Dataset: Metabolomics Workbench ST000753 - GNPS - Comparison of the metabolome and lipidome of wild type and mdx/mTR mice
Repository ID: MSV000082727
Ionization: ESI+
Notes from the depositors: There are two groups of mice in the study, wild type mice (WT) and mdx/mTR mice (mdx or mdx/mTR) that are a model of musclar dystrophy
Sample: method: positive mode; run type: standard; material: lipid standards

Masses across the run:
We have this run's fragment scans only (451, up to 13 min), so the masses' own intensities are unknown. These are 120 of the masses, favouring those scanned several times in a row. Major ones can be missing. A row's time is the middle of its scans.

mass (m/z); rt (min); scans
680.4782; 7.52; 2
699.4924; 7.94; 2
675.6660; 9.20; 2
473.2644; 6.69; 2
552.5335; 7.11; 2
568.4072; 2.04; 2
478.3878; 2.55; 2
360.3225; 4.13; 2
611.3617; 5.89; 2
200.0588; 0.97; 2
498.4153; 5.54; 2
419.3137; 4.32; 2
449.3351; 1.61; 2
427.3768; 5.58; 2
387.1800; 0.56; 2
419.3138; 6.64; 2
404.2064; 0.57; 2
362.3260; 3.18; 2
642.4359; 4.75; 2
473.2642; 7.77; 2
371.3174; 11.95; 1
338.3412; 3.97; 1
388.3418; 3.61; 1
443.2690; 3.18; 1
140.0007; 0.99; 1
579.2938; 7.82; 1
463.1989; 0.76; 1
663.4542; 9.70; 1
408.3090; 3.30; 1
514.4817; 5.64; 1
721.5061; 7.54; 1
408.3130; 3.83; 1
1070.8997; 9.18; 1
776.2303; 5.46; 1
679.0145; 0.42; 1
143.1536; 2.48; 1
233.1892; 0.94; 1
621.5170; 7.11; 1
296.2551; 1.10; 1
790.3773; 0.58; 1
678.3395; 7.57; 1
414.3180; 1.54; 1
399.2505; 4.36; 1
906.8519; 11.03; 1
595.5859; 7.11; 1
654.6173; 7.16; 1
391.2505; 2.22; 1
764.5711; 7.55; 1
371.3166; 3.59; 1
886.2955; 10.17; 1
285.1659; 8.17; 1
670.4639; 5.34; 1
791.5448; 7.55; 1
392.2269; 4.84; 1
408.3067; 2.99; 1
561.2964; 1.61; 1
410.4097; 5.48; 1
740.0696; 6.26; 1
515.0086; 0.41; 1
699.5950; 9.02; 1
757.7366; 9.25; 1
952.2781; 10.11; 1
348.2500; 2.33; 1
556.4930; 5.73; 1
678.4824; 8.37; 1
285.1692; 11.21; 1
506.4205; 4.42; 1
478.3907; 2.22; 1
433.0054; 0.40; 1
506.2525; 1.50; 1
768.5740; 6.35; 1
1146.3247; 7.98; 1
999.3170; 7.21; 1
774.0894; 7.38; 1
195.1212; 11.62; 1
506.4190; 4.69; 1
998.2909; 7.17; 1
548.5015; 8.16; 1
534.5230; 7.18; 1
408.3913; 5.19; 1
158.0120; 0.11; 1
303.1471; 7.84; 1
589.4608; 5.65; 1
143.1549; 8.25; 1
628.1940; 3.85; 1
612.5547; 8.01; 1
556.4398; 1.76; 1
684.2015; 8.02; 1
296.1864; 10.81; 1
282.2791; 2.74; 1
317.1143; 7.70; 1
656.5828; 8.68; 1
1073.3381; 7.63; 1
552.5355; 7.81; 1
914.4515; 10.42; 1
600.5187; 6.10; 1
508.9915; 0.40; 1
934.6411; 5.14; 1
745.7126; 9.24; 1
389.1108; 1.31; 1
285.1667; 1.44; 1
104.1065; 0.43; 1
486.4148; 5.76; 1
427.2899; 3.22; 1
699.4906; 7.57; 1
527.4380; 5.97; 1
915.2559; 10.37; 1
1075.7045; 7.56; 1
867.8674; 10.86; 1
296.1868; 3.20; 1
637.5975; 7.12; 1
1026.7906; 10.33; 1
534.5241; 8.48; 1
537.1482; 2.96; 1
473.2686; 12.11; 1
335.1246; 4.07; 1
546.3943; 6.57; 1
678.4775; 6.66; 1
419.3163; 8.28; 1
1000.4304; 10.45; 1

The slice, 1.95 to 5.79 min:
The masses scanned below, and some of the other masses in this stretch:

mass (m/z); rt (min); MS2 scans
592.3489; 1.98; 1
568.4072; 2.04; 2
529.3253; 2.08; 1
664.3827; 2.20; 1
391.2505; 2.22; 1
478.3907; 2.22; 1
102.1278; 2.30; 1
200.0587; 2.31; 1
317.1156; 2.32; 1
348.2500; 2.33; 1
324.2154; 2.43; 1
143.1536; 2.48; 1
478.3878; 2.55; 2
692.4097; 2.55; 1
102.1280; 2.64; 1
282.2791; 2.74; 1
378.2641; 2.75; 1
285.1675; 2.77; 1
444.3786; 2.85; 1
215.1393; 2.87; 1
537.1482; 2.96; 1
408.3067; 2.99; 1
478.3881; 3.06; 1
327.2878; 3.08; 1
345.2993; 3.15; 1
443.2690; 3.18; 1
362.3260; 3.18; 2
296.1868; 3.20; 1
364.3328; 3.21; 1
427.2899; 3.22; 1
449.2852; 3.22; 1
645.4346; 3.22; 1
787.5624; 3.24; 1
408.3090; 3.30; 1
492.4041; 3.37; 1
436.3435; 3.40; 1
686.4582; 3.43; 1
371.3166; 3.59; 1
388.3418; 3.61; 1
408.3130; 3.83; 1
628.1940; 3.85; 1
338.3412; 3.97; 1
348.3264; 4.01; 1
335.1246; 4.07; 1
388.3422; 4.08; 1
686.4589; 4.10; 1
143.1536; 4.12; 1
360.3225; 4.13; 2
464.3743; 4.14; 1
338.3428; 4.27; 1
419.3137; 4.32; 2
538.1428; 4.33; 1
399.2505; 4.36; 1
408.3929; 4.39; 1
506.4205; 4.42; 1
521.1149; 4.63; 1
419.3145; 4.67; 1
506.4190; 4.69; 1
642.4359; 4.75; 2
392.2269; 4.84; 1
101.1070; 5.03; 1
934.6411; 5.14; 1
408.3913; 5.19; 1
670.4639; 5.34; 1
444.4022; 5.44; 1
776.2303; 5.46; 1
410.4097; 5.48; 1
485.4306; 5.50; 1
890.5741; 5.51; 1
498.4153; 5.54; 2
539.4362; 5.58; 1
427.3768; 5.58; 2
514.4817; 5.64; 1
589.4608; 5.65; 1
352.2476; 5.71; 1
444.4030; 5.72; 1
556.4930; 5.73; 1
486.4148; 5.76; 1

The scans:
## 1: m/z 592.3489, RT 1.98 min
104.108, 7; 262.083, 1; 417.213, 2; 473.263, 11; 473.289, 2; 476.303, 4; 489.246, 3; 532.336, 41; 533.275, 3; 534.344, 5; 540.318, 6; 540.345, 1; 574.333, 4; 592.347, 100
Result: Ranked ion formulas (unconfirmed): C32H50NO9+, score 0.23. Fragments with one fitting formula: 104.108 C5H14NO+.

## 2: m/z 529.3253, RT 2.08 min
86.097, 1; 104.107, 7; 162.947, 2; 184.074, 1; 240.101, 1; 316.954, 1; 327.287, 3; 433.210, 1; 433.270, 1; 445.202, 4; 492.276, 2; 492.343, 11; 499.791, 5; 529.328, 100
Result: Ion formula probably C26H51NaO7P+. Another ion of the same compound would help confirm this.

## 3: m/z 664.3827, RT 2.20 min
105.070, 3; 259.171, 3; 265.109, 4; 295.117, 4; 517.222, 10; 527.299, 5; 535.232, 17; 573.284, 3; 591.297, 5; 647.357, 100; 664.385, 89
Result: Mass differences fit NH3 to 647.357.

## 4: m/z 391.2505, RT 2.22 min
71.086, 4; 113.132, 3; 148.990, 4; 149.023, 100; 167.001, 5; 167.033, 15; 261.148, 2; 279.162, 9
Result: Ranked ion formulas (unconfirmed): C20H39O5S+, score 0.27.

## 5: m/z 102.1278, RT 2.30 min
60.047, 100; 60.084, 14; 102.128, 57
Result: Ion formula probably C6H16N+.

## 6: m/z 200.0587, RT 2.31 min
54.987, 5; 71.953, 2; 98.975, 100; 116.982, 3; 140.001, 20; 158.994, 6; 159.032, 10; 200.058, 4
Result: Probably not a sample metabolite as such: calcium adduct ion, CaC7H14NO3+. (p = 0.58)

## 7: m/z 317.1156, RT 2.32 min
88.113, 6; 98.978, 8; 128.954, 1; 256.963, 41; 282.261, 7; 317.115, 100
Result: Ion formula probably C16H22KO4+. Another ion of the same compound would help confirm this.

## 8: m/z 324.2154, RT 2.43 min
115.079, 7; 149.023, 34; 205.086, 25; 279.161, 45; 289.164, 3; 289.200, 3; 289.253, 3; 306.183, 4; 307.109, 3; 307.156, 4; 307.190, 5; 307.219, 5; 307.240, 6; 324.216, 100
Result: Ion formula probably C18H30NO4+. This scan alone may not settle the call.

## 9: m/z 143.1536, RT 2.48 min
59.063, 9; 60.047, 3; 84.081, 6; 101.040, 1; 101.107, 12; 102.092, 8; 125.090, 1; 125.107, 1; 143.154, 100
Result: Likely formula C8H18N2 ([M+H]+, ion C8H19N2+).

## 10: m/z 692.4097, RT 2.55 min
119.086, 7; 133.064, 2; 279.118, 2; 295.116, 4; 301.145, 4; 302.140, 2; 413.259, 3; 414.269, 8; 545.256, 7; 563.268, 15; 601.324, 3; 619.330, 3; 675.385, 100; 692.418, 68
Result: Ranked ion formulas (unconfirmed): C34H59N3NaO10+, score 0.22. Mass differences fit NH3 to 675.385. Fragments with one fitting formula: 119.086 C9H11+.

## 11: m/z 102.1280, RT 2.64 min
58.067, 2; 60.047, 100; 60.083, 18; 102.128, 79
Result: Ion formula probably C6H16N+.

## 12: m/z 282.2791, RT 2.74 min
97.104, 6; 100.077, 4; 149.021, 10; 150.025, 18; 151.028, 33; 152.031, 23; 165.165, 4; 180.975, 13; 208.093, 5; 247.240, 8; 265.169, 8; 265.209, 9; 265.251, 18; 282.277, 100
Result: Mass differences fit NH3 to 265.251, H2O + NH3 to 247.240. Fragments with one fitting formula: 165.165 C12H21+.

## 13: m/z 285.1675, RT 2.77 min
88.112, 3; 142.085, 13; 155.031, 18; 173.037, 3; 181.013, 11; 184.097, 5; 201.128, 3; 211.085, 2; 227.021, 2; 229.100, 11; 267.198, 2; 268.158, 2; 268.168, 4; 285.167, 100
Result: Fragments with one fitting formula: 88.112 C5H14N+.

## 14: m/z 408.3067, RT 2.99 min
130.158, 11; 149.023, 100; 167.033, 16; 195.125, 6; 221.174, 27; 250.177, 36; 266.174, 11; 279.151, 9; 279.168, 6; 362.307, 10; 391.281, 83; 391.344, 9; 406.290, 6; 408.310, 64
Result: Likely formula C24H38O4 ([M+NH4]+, ion C24H42NO4+). (p = 0.84). Likely class: Benzene and substituted derivatives.
Peaks: 408.310: precursor | 391.281: C24H39O4+ (loss of NH3) | 362.307: C23H40NO2+ (loss of CH2O2) | 266.174: C15H24NO3+ | 221.174: C11H25O4+ | 167.033: C8H7O4+ | 149.023: C8H5O3+

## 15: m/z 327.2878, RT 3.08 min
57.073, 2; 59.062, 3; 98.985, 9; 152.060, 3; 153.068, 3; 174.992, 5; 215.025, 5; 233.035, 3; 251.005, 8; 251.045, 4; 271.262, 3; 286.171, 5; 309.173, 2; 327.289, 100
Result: Unassigned.

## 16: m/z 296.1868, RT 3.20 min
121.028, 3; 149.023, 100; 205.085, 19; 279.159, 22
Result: [M+NH4]+ of C16H22O4; probably Dibutyl phthalate, CCCCOC(=O)c1ccccc1C(=O)OCCCC or a near isomer. (p = 0.90). Likely class: Benzene and substituted derivatives.
Possible structures for C16H22O4 [M+NH4]+ (probability): 45% Dibutyl phthalate, CCCCOC(=O)c1ccccc1C(=O)OCCCC | 3% Diisobutyl phthalate, CC(C)COC(=O)c1ccccc1C(=O)OCC(C)C | 52% none of these
Peaks: 279.159: C16H23O4+ (loss of NH3) | 149.023: C8H5O3+

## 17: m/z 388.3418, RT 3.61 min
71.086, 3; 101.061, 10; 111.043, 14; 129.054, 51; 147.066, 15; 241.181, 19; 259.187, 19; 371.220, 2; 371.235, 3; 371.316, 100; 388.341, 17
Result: Ion formula C22H46NO4+; adduct and structure open. (p = 1.00). Likely class: Fatty Acyls.
Peaks: 388.341: precursor | 371.316: C22H43O4+ (loss of NH3) | 147.066: C6H11O4+ | 129.054: C6H9O3+ | 111.043: C6H7O2+ | 101.061: C5H9O2+

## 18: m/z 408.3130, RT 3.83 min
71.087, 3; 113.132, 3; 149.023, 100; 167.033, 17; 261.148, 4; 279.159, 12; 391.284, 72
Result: Likely formula C24H38O4 ([M+NH4]+, ion C24H42NO4+). (p = 0.96).
Possible structures for C24H38O4 [M+NH4]+ (probability): 43% Bis(2-ethylhexyl) terephthalate, CCCCC(CC)COC(=O)c1ccc(C(=O)OCC(CC)CCCC)cc1 | 5% bis(2-ethylhexyl) benzene-1,3-dicarboxylate, CCCCC(CC)COC(=O)c1cccc(C(=O)OCC(CC)CCCC)c1 | 52% none of these
Peaks: 391.284: C24H39O4+ (loss of NH3) | 279.159: C16H23O4+ | 167.033: C8H7O4+ | 149.023: C8H5O3+

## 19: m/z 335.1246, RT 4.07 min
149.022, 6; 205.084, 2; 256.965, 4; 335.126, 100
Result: Likely formula C19H20O4 ([M+Na]+, ion C19H20NaO4+). (p = 0.97).
Peaks: 335.126: precursor | 149.022: C8H5O3+

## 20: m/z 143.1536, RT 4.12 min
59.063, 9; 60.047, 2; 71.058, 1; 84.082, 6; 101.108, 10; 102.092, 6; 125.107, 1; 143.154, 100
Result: Likely formula C8H18N2 ([M+H]+, ion C8H19N2+).

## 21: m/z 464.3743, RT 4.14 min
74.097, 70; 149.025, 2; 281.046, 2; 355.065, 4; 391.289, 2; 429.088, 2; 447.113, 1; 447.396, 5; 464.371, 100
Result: Ion formula probably C28H50NO4+. (p = 0.76). Likely class: Steroids and steroid derivatives.
Peaks: 464.371: precursor | 74.097: C4H12N+

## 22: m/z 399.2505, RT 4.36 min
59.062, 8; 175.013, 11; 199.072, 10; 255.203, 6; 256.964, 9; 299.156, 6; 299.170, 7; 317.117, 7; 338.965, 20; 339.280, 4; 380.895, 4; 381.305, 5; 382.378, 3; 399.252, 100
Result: Ion formula probably C18H40O7P+. The call may need more than this one scan.

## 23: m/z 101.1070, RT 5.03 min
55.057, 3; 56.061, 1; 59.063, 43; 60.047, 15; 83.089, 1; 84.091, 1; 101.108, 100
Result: Ion formula C5H13N2+; adduct and structure open.

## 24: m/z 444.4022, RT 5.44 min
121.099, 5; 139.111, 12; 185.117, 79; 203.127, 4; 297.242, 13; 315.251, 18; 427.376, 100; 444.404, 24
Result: Likely formula C26H50O4 ([M+NH4]+, ion C26H54NO4+). (p = 1.00). Likely class: Fatty Acyls.
Peaks: 444.404: precursor | 427.376: C26H51O4+ (loss of NH3) | 315.251: C18H35O4+ | 203.127: C10H19O4+ | 185.117: C10H17O3+ | 139.111: C9H15O+

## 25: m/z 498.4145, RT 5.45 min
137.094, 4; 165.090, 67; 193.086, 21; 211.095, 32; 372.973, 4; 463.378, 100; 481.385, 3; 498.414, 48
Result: Ion formula C29H56NO5+; adduct and structure open. (p = 0.99).
Peaks: 498.414: precursor | 463.378: C29H51O4+ (loss of H2O + NH3) | 211.095: C11H15O4+ | 193.086: C11H13O3+ | 165.090: C10H13O2+

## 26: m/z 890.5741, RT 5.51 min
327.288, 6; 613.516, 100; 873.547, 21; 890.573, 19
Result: Likely formula C46H81O13P ([M+NH4]+, ion C46H85NO13P+). (p = 0.99). Likely class: Glycerophospholipids.
Peaks: 890.573: precursor | 873.547: C46H82O13P+ (loss of NH3) | 613.516: C40H69O4+ | 327.288: C20H39O3+

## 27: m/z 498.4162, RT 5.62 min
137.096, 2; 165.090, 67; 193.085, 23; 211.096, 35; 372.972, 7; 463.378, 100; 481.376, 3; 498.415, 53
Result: Likely formula C29H52O5 ([M+NH4]+, ion C29H56NO5+). (p = 0.98).
Peaks: 498.415: precursor | 463.378: C29H51O4+ (loss of H2O + NH3) | 211.096: C11H15O4+ | 193.085: C11H13O3+ | 165.090: C10H13O2+

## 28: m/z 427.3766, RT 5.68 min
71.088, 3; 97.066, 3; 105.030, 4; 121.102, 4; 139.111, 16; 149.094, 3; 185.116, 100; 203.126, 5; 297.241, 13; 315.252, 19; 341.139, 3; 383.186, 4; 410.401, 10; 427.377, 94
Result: Likely formula C26H50O4 ([M+H]+, ion C26H51O4+). (p = 0.98). Likely class: Fatty Acyls.
Peaks: 427.377: precursor | 315.252: C18H35O4+ | 297.241: C18H33O3+ | 203.126: C10H19O4+ | 185.116: C10H17O3+ | 139.111: C9H15O+ | 121.102: C9H13+

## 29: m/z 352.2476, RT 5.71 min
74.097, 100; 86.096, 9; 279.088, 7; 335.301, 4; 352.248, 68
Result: Ion formula C20H34NO4+; adduct and structure open. (p = 0.97).
Peaks: 352.248: precursor | 86.096: C5H12N+ | 74.097: C4H12N+

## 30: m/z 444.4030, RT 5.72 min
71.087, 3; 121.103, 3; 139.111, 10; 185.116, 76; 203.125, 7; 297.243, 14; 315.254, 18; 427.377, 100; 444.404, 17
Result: Likely formula C26H50O4 ([M+NH4]+, ion C26H54NO4+). (p = 1.00).
Peaks: 444.404: precursor | 427.377: C26H51O4+ (loss of NH3) | 315.254: C18H35O4+ | 185.116: C10H17O3+ | 139.111: C9H15O+

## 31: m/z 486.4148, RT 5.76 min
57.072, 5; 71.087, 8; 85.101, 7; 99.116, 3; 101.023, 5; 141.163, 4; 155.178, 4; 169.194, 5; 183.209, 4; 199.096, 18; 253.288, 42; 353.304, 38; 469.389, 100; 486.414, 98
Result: Likely formula C28H52O5 ([M+NH4]+, ion C28H56NO5+). (p = 0.97).
Peaks: 486.414: precursor | 469.389: C28H53O5+ (loss of NH3) | 353.304: C22H41O3+ | 253.288: C18H37+ | 199.096: C10H15O4+ | 169.194: C12H25+ | 155.178: C11H23+ | 141.163: C10H21+ | 101.023: C4H5O3+ | 85.101: C6H13+ | 71.087: C5H11+

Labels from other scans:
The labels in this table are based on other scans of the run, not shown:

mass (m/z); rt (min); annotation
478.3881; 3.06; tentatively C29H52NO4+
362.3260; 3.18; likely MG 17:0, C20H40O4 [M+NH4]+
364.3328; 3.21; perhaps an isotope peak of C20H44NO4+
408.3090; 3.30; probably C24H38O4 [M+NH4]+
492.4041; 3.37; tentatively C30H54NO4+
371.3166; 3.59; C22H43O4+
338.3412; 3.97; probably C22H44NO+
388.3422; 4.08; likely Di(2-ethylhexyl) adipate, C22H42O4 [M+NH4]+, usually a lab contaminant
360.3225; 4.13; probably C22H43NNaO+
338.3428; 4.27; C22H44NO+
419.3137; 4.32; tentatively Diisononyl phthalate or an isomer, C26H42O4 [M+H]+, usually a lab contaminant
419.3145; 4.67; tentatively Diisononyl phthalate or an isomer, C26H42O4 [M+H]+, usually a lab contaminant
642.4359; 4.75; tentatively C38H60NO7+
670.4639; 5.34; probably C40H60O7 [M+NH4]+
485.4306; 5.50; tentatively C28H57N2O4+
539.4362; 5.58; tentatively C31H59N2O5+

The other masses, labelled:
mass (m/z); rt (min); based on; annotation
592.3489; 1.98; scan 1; unassigned
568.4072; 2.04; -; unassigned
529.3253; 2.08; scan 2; tentatively C26H51NaO7P+
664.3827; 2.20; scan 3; unassigned
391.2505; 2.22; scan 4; unassigned
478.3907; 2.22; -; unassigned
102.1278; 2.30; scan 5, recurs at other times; tentatively C6H16N+ (perhaps background, or a peak's tail)
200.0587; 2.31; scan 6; probably a calcium adduct ion
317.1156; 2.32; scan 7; tentatively C16H22KO4+
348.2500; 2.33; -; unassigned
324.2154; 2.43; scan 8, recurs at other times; tentatively C18H30NO4+ (perhaps background, or a peak's tail)
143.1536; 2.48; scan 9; probably C8H18N2 [M+H]+
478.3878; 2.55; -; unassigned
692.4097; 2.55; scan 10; unassigned
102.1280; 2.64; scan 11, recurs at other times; tentatively C6H16N+ (perhaps background, or a peak's tail)
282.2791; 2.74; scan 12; unassigned
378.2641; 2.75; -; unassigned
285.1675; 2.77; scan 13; unassigned
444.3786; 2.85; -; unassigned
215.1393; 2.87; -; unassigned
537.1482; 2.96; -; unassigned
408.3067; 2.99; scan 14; probably C24H38O4 [M+NH4]+
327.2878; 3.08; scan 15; unassigned
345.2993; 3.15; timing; probably [M+H]+ of the molecule that gives 362.3260 (likely MG 17:0)
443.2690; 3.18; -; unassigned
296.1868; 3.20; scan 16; likely Dibutyl phthalate or an isomer, C16H22O4 [M+NH4]+, usually a lab contaminant
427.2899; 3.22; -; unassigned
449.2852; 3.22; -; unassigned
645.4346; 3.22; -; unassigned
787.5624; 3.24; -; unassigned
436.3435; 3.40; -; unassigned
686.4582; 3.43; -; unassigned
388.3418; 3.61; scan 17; C22H46NO4+
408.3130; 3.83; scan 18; probably C24H38O4 [M+NH4]+
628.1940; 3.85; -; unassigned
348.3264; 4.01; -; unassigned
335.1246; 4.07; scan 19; probably C19H20O4 [M+Na]+
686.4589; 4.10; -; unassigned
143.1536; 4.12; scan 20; probably C8H18N2 [M+H]+
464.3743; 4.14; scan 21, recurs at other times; tentatively C28H50NO4+ (perhaps background, or a peak's tail)
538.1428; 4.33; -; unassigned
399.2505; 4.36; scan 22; tentatively C18H40O7P+
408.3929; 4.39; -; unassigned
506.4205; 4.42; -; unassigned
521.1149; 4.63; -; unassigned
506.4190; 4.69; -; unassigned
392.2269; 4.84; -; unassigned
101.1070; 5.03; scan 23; probably C5H13N2+
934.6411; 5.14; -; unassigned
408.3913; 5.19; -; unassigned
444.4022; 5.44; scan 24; probably C26H50O4 [M+NH4]+
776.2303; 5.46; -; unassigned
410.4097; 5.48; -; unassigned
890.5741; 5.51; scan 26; probably C46H81O13P [M+NH4]+
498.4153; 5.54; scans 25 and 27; probably C29H52O5 [M+NH4]+
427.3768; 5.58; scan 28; probably C26H50O4 [M+H]+
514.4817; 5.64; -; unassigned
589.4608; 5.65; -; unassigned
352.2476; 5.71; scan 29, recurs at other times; C20H34NO4+ (perhaps background, or a peak's tail)
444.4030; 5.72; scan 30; probably C26H50O4 [M+NH4]+
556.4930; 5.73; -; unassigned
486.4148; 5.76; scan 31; probably C28H52O5 [M+NH4]+

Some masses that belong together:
- At 3.18 min, 2 masses probably come from one molecule, likely MG 17:0 (C20H40O4): 362.3260 [M+NH4]+ and 345.2993 [M+H]+.